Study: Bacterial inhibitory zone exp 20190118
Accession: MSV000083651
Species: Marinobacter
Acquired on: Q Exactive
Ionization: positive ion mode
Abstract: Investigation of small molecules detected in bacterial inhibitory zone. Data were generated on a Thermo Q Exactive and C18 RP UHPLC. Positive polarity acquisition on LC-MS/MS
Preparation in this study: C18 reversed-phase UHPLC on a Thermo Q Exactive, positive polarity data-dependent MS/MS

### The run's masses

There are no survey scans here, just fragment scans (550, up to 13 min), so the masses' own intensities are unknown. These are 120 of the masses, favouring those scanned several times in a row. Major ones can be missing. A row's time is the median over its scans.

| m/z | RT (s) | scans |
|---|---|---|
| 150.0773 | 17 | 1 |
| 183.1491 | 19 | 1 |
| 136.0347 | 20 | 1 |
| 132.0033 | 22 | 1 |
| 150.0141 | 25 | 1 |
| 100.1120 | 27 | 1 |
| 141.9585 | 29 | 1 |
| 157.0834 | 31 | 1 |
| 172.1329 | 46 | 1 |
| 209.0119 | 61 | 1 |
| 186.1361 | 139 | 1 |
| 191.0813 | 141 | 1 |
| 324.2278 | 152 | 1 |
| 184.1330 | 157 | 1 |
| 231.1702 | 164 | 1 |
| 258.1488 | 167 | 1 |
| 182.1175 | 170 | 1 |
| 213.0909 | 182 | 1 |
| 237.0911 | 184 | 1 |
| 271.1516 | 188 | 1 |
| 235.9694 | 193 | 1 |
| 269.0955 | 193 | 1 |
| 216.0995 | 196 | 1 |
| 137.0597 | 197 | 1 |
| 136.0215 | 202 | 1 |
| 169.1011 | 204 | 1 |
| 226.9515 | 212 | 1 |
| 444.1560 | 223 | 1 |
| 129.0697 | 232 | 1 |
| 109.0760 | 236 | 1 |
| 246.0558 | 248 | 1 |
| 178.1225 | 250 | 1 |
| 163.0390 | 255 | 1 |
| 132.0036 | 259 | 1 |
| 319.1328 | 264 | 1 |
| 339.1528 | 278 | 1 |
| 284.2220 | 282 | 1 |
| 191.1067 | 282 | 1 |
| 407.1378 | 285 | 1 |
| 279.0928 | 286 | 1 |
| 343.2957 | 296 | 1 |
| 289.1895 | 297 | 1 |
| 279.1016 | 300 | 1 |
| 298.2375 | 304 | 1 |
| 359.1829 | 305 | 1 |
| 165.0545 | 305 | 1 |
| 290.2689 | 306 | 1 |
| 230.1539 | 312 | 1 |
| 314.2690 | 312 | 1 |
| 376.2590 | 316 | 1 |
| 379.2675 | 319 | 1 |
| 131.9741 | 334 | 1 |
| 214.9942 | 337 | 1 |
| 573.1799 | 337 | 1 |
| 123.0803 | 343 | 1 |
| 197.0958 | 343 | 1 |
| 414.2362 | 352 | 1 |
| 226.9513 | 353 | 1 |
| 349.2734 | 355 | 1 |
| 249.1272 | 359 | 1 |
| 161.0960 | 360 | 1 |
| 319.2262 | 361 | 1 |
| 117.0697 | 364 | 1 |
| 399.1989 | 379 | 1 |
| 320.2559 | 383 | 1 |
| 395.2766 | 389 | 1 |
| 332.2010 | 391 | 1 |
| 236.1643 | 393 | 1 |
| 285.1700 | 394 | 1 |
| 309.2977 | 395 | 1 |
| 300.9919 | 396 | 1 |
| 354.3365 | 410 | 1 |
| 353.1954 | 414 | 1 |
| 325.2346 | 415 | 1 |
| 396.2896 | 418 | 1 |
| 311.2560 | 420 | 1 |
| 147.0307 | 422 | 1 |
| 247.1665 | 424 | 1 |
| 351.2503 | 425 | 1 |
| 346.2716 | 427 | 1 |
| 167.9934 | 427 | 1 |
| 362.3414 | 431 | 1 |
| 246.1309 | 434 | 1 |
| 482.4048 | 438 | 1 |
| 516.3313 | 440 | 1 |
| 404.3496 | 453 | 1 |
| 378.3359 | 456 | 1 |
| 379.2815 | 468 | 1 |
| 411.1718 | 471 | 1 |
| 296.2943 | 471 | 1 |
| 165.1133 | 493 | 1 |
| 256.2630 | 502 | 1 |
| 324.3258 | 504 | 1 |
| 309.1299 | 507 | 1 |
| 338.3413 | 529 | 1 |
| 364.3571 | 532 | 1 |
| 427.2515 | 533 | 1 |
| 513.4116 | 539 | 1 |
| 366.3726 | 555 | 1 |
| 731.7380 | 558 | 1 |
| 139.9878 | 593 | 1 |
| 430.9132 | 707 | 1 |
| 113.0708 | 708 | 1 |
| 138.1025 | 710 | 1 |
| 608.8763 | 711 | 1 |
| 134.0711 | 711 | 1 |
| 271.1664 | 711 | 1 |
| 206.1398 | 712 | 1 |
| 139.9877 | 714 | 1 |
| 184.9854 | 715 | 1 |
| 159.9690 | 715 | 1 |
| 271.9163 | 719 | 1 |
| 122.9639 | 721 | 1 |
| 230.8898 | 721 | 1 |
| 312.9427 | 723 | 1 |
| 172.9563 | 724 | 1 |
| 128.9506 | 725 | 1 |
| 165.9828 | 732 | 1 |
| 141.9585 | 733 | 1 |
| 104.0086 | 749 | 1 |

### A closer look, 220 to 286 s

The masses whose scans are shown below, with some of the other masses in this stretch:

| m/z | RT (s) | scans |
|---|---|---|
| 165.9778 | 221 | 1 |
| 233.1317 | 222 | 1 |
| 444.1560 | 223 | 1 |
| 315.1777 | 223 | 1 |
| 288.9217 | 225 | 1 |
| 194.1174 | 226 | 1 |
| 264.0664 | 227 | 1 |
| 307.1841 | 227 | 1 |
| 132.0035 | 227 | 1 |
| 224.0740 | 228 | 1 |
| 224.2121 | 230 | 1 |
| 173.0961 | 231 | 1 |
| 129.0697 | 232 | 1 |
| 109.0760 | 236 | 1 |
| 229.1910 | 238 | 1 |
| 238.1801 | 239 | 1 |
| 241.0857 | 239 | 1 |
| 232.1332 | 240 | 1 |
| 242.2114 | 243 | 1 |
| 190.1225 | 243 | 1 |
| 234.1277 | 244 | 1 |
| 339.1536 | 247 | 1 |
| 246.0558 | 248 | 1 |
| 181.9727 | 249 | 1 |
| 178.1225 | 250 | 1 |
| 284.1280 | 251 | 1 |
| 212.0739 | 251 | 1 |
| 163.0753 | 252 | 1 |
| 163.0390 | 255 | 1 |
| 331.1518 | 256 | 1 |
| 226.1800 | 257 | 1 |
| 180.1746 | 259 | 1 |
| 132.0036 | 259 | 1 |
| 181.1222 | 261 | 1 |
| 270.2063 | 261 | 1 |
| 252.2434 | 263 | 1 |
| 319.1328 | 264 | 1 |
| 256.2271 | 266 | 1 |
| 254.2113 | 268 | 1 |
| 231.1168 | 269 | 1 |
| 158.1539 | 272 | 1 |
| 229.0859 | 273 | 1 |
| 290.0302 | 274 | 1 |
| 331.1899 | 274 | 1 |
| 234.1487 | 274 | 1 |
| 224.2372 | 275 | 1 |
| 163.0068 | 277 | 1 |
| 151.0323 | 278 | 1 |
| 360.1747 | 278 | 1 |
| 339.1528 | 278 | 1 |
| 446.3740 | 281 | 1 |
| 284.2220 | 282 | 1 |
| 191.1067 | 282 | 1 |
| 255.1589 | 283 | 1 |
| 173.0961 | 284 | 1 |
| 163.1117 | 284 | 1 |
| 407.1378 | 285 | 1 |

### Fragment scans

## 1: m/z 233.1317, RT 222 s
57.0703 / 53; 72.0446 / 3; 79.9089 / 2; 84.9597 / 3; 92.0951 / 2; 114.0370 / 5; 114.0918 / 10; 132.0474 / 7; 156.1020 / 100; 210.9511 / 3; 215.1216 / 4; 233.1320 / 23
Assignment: Ion C10H21N2O2S+, likely [M+H]+ of C10H20N2O2S; structure open. Estimated probability 0.94.
Annotated peaks: 57.0703: C4H9+ (C6H12N2O2S lost); 114.0370: C5H8NS+ (C5H13NO2 lost); 114.0918: C6H12NO+ (C4H9NOS lost); 132.0474: C5H10NOS+ (C5H11NO lost); 156.1020: C8H14NO2+ (C2H7NS lost); 233.1320: precursor
Ranked candidates for C10H20N2O2S [M+H]+: CCC(C)C(=O)NCCC(=O)NCCS (in silico): 0.15; something else: 0.85

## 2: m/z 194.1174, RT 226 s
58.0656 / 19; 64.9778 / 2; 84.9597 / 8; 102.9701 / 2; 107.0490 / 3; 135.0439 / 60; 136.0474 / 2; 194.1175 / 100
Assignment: The ion is C11H16NO2+. Estimated probability 1.00.
Annotated peaks: 58.0656: C3H8N+ (C8H8O2 lost); 107.0490: C7H7O+ (C4H9NO lost); 135.0439: C8H7O2+ (C3H9N lost); 194.1175: precursor
Ranked candidates for C11H16NO2 [M]+: (4-carboxyphenyl)methyl-trimethylazanium, C[N+](C)(C)Cc1ccc(C(=O)O)cc1: 0.32; (3-carboxyphenyl)methyl-trimethylazanium, C[N+](C)(C)Cc1cccc(C(=O)O)c1: 0.05; something else: 0.63

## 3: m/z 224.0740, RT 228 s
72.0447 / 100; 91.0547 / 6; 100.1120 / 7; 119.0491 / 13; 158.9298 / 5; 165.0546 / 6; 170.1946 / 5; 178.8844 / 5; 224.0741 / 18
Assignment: Best ion formula, uncertain: C11H14NO2S+. Estimated probability 0.68.
Annotated peaks: 72.0447: C3H6NO+ (C8H8OS lost); 91.0547: C7H7+ (C4H7NO2S lost); 119.0491: C8H7O+ (C3H7NOS lost); 224.0741: precursor

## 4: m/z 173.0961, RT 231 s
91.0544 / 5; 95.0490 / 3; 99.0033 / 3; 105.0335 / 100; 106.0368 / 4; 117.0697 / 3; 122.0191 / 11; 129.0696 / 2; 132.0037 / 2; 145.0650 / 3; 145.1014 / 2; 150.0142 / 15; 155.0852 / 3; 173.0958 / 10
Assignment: The ion is C12H13O+. Estimated probability 0.99.
Annotated peaks: 91.0544: C7H7+ (C5H6O lost); 105.0335: C7H5O+ (C5H8 lost); 173.0958: precursor

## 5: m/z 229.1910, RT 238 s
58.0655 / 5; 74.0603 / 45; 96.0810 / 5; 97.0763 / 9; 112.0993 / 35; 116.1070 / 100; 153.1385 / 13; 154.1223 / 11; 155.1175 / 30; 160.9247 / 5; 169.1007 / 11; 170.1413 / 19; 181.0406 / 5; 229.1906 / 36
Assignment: The ion is C12H25N2O2+. Estimated probability 0.95.
Annotated peaks: 58.0655: C3H8N+ (C9H17NO2 lost); 74.0603: C3H8NO+ (C9H17NO lost); 96.0810: C6H10N+ (C6H15NO2 lost); 97.0763: C5H9N2+ (C7H16O2 lost); 116.1070: C6H14NO+ (C6H11NO lost); 153.1385: C9H17N2+ (C3H8O2 lost); 154.1223: C9H16NO+ (C3H9NO lost); 155.1175: C8H15N2O+ (C4H10O lost); 229.1906: precursor

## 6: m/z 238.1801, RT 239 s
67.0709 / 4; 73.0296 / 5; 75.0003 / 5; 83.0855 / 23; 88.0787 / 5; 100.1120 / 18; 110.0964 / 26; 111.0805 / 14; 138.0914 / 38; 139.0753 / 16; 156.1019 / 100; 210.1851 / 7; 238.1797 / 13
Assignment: The ion is C14H24NO2+. Estimated probability 0.99.
Annotated peaks: 83.0855: C6H11+ (C8H13NO2 lost); 100.1120: C6H14N+ (C8H10O2 lost); 110.0964: C7H12N+ (C7H12O2 lost); 111.0805: C7H11O+ (C7H13NO lost); 138.0914: C8H12NO+ (C6H12O lost); 139.0753: C8H11O2+ (C6H13N lost); 156.1019: C8H14NO2+ (C6H10 lost); 210.1851: C13H24NO+ (CO lost); 238.1797: precursor

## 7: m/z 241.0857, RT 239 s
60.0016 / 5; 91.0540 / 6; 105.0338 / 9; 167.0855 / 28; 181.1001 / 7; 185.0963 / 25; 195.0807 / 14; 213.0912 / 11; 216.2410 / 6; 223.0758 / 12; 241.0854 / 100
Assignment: The ion is C15H13O3+. Estimated probability 1.00.
Annotated peaks: 91.0540: C7H7+ (C8H6O3 lost); 105.0338: C7H5O+ (C8H8O2 lost); 167.0855: C13H11+ (C2H2O3 lost); 185.0963: C13H13O+ (C2O2 lost); 195.0807: C14H11O+ (CH2O2 lost); 213.0912: C14H13O2+ (CO lost); 223.0758: C15H11O2+ (H2O lost); 241.0854: precursor

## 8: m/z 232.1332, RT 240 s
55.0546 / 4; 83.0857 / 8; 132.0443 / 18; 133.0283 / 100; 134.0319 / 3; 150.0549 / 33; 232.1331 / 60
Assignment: Ion C14H18NO2+, likely [M+H]+ of C14H17NO2; structure open. Estimated probability 0.99.
Annotated peaks: 83.0857: C6H11+ (C8H7NO2 lost); 132.0443: C8H6NO+ (C6H12O lost); 133.0283: C8H5O2+ (C6H13N lost); 150.0549: C8H8NO2+ (C6H10 lost); 232.1331: precursor
Ranked candidates for C14H17NO2 [M+H]+: 3-(cyclohexylamino)-3H-2-benzofuran-1-one, O=C1OC(NC2CCCCC2)c2ccccc21: 0.31; 2-cyclohexyl-3-hydroxy-3H-isoindol-1-one, O=C1c2ccccc2C(O)N1C1CCCCC1: 0.03; something else: 0.66

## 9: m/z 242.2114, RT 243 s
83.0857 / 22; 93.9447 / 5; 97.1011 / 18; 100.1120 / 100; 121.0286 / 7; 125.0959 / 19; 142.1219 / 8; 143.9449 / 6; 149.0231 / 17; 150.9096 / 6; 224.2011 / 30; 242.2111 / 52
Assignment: Ion C14H28NO2+, likely [M+H]+ of C14H27NO2; structure open. Estimated probability 0.91.
Annotated peaks: 83.0857: C6H11+ (C8H17NO2 lost); 97.1011: C7H13+ (C7H15NO2 lost); 100.1120: C6H14N+ (C8H14O2 lost); 125.0959: C8H13O+ (C6H15NO lost); 142.1219: C8H16NO+ (C6H12O lost); 224.2011: C14H26NO+ (H2O lost); 242.2111: precursor
Ranked candidates for C14H27NO2 [M+H]+: O=C(CCCCCCCO)NC1CCCCC1 (in silico): 0.15; something else: 0.85

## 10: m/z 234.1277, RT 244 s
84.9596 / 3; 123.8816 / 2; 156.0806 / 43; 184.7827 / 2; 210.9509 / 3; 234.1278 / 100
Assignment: Ion C17H16N+, likely [M+H]+ of C17H15N; structure open. Estimated probability 0.82.
Annotated peaks: 156.0806: C11H10N+ (C6H6 lost); 234.1278: precursor

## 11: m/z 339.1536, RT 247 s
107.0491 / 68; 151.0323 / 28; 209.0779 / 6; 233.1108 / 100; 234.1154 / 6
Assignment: Ion C20H23N2OS+, likely [M+H]+ of C20H22N2OS; structure open. Estimated probability 0.99.
Annotated peaks: 107.0491: C7H7O+; 151.0323: C7H7N2S+ (C13H16O lost); 233.1108: C13H17N2S+ (C7H6O lost)

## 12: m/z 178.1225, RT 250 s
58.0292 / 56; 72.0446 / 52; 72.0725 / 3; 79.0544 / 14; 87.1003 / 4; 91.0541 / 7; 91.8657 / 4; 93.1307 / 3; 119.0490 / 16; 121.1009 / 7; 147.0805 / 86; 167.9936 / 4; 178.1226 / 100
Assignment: Ion C11H16NO+, likely [M+H]+ of C11H15NO; structure open. Estimated probability 0.96.
Annotated peaks: 58.0292: C2H4NO+ (C9H12 lost); 72.0446: C3H6NO+ (C8H10 lost); 79.0544: C6H7+ (C5H9NO lost); 91.0541: C7H7+ (C4H9NO lost); 119.0490: C8H7O+ (C3H9N lost); 121.1009: C9H13+ (C2H3NO lost); 147.0805: C10H11O+ (CH5N lost); 178.1226: precursor
Ranked candidates for C11H15NO [M+H]+: N-methyl-4-propylbenzamide, CCCc1ccc(C(=O)NC)cc1: 0.10; N-methyl-4-propan-2-ylbenzamide, CNC(=O)c1ccc(C(C)C)cc1: 0.04; something else: 0.86

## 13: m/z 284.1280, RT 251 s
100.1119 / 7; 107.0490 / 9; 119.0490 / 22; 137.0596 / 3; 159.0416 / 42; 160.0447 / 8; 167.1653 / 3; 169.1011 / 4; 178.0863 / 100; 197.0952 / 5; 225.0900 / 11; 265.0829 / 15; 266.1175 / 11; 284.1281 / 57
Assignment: The ion is C17H18NO3+. Estimated probability 0.99.
Annotated peaks: 107.0490: C7H7O+ (C10H11NO2 lost); 119.0490: C8H7O+ (C9H11NO2 lost); 178.0863: C10H12NO2+ (C7H6O lost); 197.0952: C14H13O+ (C3H5NO2 lost); 225.0900: C15H13O2+ (C2H5NO lost); 266.1175: C17H16NO2+ (H2O lost); 284.1281: precursor

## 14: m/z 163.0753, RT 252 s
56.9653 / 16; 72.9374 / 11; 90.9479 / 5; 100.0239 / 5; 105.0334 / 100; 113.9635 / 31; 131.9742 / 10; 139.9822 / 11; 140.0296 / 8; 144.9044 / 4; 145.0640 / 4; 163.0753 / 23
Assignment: The ion is C10H11O2+. Estimated probability 0.92.
Annotated peaks: 105.0334: C7H5O+ (C3H6O lost); 163.0753: precursor

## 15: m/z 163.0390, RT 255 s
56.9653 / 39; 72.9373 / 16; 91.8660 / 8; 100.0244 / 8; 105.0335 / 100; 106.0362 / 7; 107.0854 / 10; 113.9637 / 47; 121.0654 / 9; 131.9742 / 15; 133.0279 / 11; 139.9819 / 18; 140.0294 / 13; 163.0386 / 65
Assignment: Best ion formula, uncertain: C9H7O3+.

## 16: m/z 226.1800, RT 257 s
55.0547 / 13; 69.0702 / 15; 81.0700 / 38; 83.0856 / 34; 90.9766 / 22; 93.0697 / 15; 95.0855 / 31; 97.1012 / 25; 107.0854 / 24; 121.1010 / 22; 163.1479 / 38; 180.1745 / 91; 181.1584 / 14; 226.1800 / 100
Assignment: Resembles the [M+H-H2O]+ spectrum of FA 13:1;O2 (m/z 227.1642); the precursor differs by +HN -O. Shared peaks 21, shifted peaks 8. That gives C13H24NO2+. Most simply O replaced by NH (such as acid to amide), position undetermined. Treat the relationship as a lead only.
Annotated peaks: 55.0547: C4H7+ (C9H17NO2 lost); 69.0702: C5H9+ (C8H15NO2 lost); 81.0700: C6H9+ (C7H15NO2 lost); 83.0856: C6H11+ (C7H13NO2 lost); 93.0697: C7H9+ (C6H15NO2 lost); 95.0855: C7H11+ (C6H13NO2 lost); 97.1012: C7H13+ (C6H11NO2 lost); 107.0854: C8H11+ (C5H13NO2 lost); 121.1010: C9H13+ (C4H11NO2 lost); 163.1479: C12H19+ (CH5NO2 lost); 180.1745: C12H22N+ (CH2O2 lost); 181.1584: C12H21O+ (CH3NO lost); 226.1800: precursor

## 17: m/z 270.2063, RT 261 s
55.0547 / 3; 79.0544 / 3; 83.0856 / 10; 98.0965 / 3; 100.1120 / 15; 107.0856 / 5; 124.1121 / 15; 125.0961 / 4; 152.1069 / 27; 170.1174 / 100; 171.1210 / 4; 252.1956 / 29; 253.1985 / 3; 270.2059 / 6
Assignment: Ion C15H28NO3+, likely [M+H]+ of C15H27NO3; structure open. Estimated probability 0.98.
Annotated peaks: 83.0856: C6H11+ (C9H17NO3 lost); 100.1120: C6H14N+ (C9H14O3 lost); 107.0856: C8H11+ (C7H17NO3 lost); 124.1121: C8H14N+ (C7H14O3 lost); 152.1069: C9H14NO+ (C6H14O2 lost); 170.1174: C9H16NO2+ (C6H12O lost); 252.1956: C15H26NO2+ (H2O lost); 270.2059: precursor

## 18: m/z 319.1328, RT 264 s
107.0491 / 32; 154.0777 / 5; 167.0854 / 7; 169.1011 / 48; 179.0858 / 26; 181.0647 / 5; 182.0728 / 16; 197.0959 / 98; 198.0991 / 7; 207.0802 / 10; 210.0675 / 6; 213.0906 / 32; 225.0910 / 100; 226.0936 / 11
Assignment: Formula only (level 4): ion C21H19O3+; adduct uncertain.
Annotated peaks: 107.0491: C7H7O+; 167.0854: C13H11+ (C8H8O3 lost); 169.1011: C13H13+ (C8H6O3 lost); 179.0858: C14H11+ (C7H8O3 lost); 181.0647: C13H9O+ (C8H10O2 lost); 182.0728: C13H10O+•; 197.0959: C14H13O+ (C7H6O2 lost); 207.0802: C15H11O+ (C6H8O2 lost); 213.0906: C14H13O2+ (C7H6O lost); 225.0910: C15H13O2+ (C6H6O lost)

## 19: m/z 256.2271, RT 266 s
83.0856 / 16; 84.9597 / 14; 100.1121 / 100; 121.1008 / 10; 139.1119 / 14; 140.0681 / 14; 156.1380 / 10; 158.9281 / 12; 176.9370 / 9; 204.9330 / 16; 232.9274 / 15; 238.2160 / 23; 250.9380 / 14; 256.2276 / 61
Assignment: Mass differences fit H2O to 238.2160. Candidate ion formulas, none certain: C15H30NO2+, score 0.83. The first would be C15H29NO2 as [M+H]+. If C15H30NO2+: peaks explained: 238.2160 C15H28NO+, 156.1380 C9H18NO+, 139.1119 C9H15O+, 121.1008 C9H13+, 100.1121 C6H14N+, 83.0856 C6H11+. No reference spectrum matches.

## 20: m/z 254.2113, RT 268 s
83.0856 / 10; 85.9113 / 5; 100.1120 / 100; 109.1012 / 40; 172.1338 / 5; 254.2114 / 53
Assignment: The ion is C15H28NO2+. Estimated probability 0.99.
Annotated peaks: 83.0856: C6H11+ (C9H17NO2 lost); 100.1120: C6H14N+ (C9H14O2 lost); 109.1012: C8H13+ (C7H15NO2 lost); 172.1338: C9H18NO2+ (C6H10 lost); 254.2114: precursor

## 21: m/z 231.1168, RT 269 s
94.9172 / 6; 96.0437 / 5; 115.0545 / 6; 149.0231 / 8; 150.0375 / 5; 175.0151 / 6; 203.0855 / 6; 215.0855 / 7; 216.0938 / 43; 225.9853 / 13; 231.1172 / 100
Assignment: Best ion formula, uncertain: C18H15+. The call may need more than this one scan. Estimated probability 0.84.
Annotated peaks: 115.0545: C9H7+ (C9H8 lost); 203.0855: C16H11+ (C2H4 lost); 215.0855: C17H11+ (CH4 lost); 216.0938: C17H12+•; 231.1172: precursor

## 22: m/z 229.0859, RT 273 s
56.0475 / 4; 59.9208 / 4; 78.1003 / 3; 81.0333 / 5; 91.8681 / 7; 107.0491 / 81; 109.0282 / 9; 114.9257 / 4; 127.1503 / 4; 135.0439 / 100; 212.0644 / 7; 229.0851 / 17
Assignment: Ion C14H13O3+, likely [M+H]+ of C14H12O3; structure open. Estimated probability 0.88.
Annotated peaks: 81.0333: C5H5O+ (C9H8O2 lost); 107.0491: C7H7O+ (C7H6O2 lost); 109.0282: C6H5O2+ (C8H8O lost); 135.0439: C8H7O2+ (C6H6O lost); 229.0851: precursor
Ranked candidates for C14H12O3 [M+H]+: 4-(2,3-dihydro-1,4-benzodioxin-3-yl)phenol, Oc1ccc(C2COc3ccccc3O2)cc1: 0.18; something else: 0.82

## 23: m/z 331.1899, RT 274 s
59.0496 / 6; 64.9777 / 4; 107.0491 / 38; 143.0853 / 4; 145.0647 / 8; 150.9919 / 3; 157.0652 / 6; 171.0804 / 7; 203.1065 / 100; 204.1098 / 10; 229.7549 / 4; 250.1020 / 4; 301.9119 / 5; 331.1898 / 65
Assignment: The ion is C20H27O4+. Estimated probability 0.97.
Annotated peaks: 59.0496: C3H7O+; 107.0491: C7H7O+; 143.0853: C11H11+ (C9H16O4 lost); 145.0647: C10H9O+ (C10H18O3 lost); 157.0652: C11H9O+ (C9H18O3 lost); 171.0804: C12H11O+ (C8H16O3 lost); 203.1065: C13H15O2+ (C7H12O2 lost); 331.1898: precursor

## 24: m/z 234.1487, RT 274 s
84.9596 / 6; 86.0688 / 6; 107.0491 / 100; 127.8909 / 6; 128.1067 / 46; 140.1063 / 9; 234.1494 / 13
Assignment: The ion is C14H20NO2+. Estimated probability 0.99.
Annotated peaks: 107.0491: C7H7O+ (C7H13NO lost); 128.1067: C7H14NO+ (C7H6O lost); 140.1063: C8H14NO+ (C6H6O lost); 234.1494: precursor

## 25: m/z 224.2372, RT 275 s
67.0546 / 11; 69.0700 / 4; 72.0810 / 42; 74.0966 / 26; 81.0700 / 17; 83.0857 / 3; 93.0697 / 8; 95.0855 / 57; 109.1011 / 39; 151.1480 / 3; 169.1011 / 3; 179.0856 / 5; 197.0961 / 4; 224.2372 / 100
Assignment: The ion is C15H30N+. Estimated probability 0.96.
Annotated peaks: 67.0546: C5H7+ (C10H23N lost); 69.0700: C5H9+ (C10H21N lost); 72.0810: C4H10N+ (C11H20 lost); 74.0966: C4H12N+ (C11H18 lost); 81.0700: C6H9+ (C9H21N lost); 83.0857: C6H11+ (C9H19N lost); 93.0697: C7H9+; 95.0855: C7H11+ (C8H19N lost); 109.1011: C8H13+ (C7H17N lost); 151.1480: C11H19+ (C4H11N lost); 224.2372: precursor

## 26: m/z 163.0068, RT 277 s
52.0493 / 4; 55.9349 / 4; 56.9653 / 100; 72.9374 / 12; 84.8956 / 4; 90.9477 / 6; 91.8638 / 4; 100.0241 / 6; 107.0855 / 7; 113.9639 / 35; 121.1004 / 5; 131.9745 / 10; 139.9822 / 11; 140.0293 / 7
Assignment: Likely inorganic or metal-containing ion. Estimated probability 0.80.

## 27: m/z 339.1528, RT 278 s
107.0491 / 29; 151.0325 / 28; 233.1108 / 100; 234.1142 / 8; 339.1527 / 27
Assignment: Ion C20H23N2OS+, likely [M+H]+ of C20H22N2OS; structure open. Estimated probability 0.99.
Annotated peaks: 107.0491: C7H7O+; 151.0325: C7H7N2S+ (C13H16O lost); 233.1108: C13H17N2S+ (C7H6O lost); 339.1527: precursor

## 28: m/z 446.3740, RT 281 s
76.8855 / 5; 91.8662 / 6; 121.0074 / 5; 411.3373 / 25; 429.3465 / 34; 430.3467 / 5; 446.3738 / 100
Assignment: The ion is C27H48N3O2+. Estimated probability 0.99.
Annotated peaks: 411.3373: C27H43N2O+ (H2O + NH3 lost); 429.3465: C27H45N2O2+ (NH3 lost); 446.3738: precursor

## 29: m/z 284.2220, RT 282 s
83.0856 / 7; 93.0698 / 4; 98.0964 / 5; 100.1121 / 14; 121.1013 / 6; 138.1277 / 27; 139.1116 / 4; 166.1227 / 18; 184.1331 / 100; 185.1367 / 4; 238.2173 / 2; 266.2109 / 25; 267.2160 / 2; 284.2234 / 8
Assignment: Ion C16H30NO3+, likely [M+H]+ of C16H29NO3; structure open. Estimated probability 0.97. Likely class: Fatty Acyls.
Annotated peaks: 83.0856: C6H11+; 98.0964: C6H12N+ (C10H18O3 lost); 100.1121: C6H14N+ (C10H16O3 lost); 121.1013: C9H13+ (C7H17NO3 lost); 138.1277: C9H16N+ (C7H14O3 lost); 166.1227: C10H16NO+ (C6H14O2 lost); 184.1331: C10H18NO2+ (C6H12O lost); 266.2109: C16H28NO2+ (H2O lost); 284.2234: precursor
Ranked candidates for C16H29NO3 [M+H]+: O=C(O)CCCCCCCCC(=O)NC1CCCCC1 (in silico): 0.19; something else: 0.81

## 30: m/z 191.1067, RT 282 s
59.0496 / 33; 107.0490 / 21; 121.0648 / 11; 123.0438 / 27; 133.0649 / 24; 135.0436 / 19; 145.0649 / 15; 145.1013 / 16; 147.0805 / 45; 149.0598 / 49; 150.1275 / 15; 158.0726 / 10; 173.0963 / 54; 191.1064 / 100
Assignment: The ion is C12H15O2+. Estimated probability 1.00.
Annotated peaks: 59.0496: C3H7O+ (C9H8O lost); 107.0490: C7H7O+ (C5H8O lost); 121.0648: C8H9O+ (C4H6O lost); 123.0438: C7H7O2+ (C5H8 lost); 133.0649: C9H9O+ (C3H6O lost); 135.0436: C8H7O2+ (C4H8 lost); 145.0649: C10H9O+ (C2H6O lost); 145.1013: C11H13+ (CH2O2 lost); 147.0805: C10H11O+ (C2H4O lost); 149.0598: C9H9O2+ (C3H6 lost); 158.0726: C11H10O+•; 173.0963: C12H13O+ (H2O lost); 191.1064: precursor

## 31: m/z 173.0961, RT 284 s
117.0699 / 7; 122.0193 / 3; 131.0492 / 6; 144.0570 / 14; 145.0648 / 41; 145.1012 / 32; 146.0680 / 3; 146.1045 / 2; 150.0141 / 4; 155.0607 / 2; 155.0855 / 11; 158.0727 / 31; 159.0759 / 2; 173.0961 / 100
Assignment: The ion is C12H13O+. Estimated probability 1.00.
Annotated peaks: 117.0699: C9H9+ (C3H4O lost); 131.0492: C9H7O+ (C3H6 lost); 144.0570: C10H8O+•; 145.0648: C10H9O+ (C2H4 lost); 145.1012: C11H13+ (CO lost); 155.0855: C12H11+ (H2O lost); 158.0727: C11H10O+•; 173.0961: precursor

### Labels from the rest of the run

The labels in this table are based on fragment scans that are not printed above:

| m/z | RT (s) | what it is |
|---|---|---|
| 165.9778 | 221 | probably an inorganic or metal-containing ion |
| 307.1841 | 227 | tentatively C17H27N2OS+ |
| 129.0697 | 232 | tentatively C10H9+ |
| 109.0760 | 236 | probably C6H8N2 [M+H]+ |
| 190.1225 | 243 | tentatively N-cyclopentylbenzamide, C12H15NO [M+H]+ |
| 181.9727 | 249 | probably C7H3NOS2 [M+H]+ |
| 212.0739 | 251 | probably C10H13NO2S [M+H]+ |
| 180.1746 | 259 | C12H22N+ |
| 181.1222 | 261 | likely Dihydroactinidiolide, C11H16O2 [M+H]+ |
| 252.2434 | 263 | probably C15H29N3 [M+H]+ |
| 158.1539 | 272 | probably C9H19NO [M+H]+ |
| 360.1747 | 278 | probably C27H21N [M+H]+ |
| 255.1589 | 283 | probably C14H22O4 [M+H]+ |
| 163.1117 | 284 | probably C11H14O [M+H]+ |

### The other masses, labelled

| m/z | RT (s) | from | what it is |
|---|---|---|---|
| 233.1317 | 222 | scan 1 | probably C10H20N2O2S [M+H]+ |
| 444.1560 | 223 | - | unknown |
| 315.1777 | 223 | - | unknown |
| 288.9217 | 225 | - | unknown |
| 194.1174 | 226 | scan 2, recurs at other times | C11H16NO2+ (perhaps background, or a peak's tail) |
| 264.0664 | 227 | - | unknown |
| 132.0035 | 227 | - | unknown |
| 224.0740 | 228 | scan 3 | tentatively C11H14NO2S+ |
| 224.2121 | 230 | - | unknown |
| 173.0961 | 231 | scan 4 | C12H13O+ |
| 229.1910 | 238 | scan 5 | C12H25N2O2+ |
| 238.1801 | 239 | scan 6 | C14H24NO2+ |
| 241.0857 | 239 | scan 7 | C15H13O3+ |
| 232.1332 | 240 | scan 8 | probably C14H17NO2 [M+H]+ |
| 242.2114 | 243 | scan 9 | probably C14H27NO2 [M+H]+ |
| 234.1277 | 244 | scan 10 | probably C17H15N [M+H]+ |
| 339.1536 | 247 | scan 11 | probably C20H22N2OS [M+H]+ |
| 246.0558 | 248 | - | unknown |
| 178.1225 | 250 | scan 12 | probably C11H15NO [M+H]+ |
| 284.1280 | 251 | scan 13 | C17H18NO3+ |
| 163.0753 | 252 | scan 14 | C10H11O2+ |
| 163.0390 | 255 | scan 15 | tentatively C9H7O3+ |
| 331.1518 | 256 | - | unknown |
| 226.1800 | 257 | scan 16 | C13H24NO2+ |
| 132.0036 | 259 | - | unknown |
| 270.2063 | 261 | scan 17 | probably C15H27NO3 [M+H]+ |
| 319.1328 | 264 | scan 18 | C21H19O3+ |
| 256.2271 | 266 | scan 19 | unknown |
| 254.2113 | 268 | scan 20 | C15H28NO2+ |
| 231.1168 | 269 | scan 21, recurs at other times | tentatively C18H15+ (perhaps background, or a peak's tail) |
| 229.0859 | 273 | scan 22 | probably C14H12O3 [M+H]+ |
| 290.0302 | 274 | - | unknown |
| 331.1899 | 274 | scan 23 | C20H27O4+ |
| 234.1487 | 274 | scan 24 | C14H20NO2+ |
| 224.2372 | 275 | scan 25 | C15H30N+ |
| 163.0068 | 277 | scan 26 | probably an inorganic or metal-containing ion |
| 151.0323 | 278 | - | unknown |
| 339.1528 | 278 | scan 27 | probably C20H22N2OS [M+H]+ |
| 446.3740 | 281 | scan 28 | C27H48N3O2+ |
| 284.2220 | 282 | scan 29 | probably C16H29NO3 [M+H]+ |
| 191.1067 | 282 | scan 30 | C12H15O2+ |
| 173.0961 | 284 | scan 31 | C12H13O+ |
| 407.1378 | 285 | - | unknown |